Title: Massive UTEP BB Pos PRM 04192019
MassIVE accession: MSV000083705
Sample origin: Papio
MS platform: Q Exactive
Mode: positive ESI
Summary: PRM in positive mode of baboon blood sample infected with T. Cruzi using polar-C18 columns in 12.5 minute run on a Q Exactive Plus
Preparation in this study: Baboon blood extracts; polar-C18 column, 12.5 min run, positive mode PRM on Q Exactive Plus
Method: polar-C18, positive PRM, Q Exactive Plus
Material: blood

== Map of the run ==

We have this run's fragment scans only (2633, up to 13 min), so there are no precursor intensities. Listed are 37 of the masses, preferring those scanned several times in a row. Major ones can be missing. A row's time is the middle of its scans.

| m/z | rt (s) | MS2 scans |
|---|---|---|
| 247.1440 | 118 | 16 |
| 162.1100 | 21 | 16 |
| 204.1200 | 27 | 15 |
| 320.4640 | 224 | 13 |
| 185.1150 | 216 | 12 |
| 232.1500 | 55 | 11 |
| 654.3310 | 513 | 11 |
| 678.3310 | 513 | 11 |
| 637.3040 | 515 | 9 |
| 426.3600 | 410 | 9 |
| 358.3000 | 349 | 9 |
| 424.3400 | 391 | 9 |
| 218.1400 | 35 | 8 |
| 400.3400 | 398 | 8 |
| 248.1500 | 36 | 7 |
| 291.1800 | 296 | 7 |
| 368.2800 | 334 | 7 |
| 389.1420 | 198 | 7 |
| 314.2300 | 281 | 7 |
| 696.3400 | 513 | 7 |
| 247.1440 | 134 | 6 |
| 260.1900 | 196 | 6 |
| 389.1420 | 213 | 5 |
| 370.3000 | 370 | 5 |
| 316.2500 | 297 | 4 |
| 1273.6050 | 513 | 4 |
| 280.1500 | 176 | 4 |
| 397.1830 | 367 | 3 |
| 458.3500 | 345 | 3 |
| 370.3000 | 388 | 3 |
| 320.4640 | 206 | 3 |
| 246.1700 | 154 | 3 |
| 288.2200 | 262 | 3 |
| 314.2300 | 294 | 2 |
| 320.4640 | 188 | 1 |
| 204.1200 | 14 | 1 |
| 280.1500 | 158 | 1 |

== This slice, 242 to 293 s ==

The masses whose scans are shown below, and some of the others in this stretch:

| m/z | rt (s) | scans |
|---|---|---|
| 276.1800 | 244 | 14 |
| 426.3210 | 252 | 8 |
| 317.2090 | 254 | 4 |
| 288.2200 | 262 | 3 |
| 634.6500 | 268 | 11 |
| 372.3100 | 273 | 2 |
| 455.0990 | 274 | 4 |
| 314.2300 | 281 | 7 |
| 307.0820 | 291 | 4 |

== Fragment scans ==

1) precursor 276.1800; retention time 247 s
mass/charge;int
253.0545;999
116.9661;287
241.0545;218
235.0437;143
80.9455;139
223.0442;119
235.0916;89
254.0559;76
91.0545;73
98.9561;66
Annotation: Small ions: 91.0545 C7H7+.

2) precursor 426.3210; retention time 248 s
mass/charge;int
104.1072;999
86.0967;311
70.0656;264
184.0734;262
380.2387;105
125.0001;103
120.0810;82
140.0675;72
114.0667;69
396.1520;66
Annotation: Ranked ion formulas (unconfirmed): C24H44NO5+, score 0.41. Small ions: 120.0810 C8H10N+, 104.1072 C5H14NO+, 86.0967 C5H12N+, 70.0656 C4H8N+.

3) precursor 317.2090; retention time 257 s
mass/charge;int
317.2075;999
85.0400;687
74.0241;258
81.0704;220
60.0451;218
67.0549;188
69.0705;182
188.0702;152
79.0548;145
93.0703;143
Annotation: Small ions: 93.0703 C7H9+, 85.0400 C3H5N2O+, 81.0704 C6H9+, 79.0548 C6H7+, 74.0241 C2H4NO2+, 69.0705 C5H9+, 67.0549 C5H7+, 60.0451 C2H6NO+.

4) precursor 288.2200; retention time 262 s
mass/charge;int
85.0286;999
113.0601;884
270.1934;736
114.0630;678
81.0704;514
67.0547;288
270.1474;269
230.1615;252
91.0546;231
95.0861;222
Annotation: Small ions: 95.0861 C7H11+, 85.0286 C4H5O2+, 81.0704 C6H9+, 67.0547 C5H7+.

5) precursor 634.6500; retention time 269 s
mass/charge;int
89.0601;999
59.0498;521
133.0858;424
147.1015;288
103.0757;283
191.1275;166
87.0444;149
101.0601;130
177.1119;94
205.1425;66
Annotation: Small ions: 89.0601 C4H9O2+, 87.0444 C4H7O2+, 59.0498 C3H7O+.

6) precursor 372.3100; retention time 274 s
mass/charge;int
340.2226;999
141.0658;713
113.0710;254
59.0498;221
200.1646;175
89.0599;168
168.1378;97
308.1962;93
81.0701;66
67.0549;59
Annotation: Tentative composition C21H42NO4+. This scan alone may not settle the call.

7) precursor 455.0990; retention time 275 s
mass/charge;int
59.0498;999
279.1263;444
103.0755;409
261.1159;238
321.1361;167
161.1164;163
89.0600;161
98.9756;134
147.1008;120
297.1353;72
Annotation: Small ions: 89.0600 C4H9O2+, 59.0498 C3H7O+.

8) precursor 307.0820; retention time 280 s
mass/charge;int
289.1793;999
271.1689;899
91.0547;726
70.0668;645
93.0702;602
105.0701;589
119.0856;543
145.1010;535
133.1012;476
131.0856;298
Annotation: Small ions: 131.0856 C10H11+, 119.0856 C9H11+, 105.0701 C8H9+, 93.0702 C7H9+, 91.0547 C7H7+.

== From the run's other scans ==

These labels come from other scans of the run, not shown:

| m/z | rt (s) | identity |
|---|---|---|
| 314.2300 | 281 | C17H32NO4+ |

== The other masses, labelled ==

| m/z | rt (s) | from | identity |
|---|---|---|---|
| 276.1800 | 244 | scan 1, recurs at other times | unknown (perhaps background, or a peak's tail) |
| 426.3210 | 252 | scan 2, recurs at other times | unknown (perhaps background, or a peak's tail) |
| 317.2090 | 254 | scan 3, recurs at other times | unknown (perhaps background, or a peak's tail) |
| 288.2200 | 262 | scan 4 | unknown |
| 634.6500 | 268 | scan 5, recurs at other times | unknown (perhaps background, or a peak's tail) |
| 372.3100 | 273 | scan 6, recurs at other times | tentatively C21H42NO4+ (perhaps background, or a peak's tail) |
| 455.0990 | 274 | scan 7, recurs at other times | unknown (perhaps background, or a peak's tail) |
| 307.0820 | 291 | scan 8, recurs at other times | unknown (perhaps background, or a peak's tail) |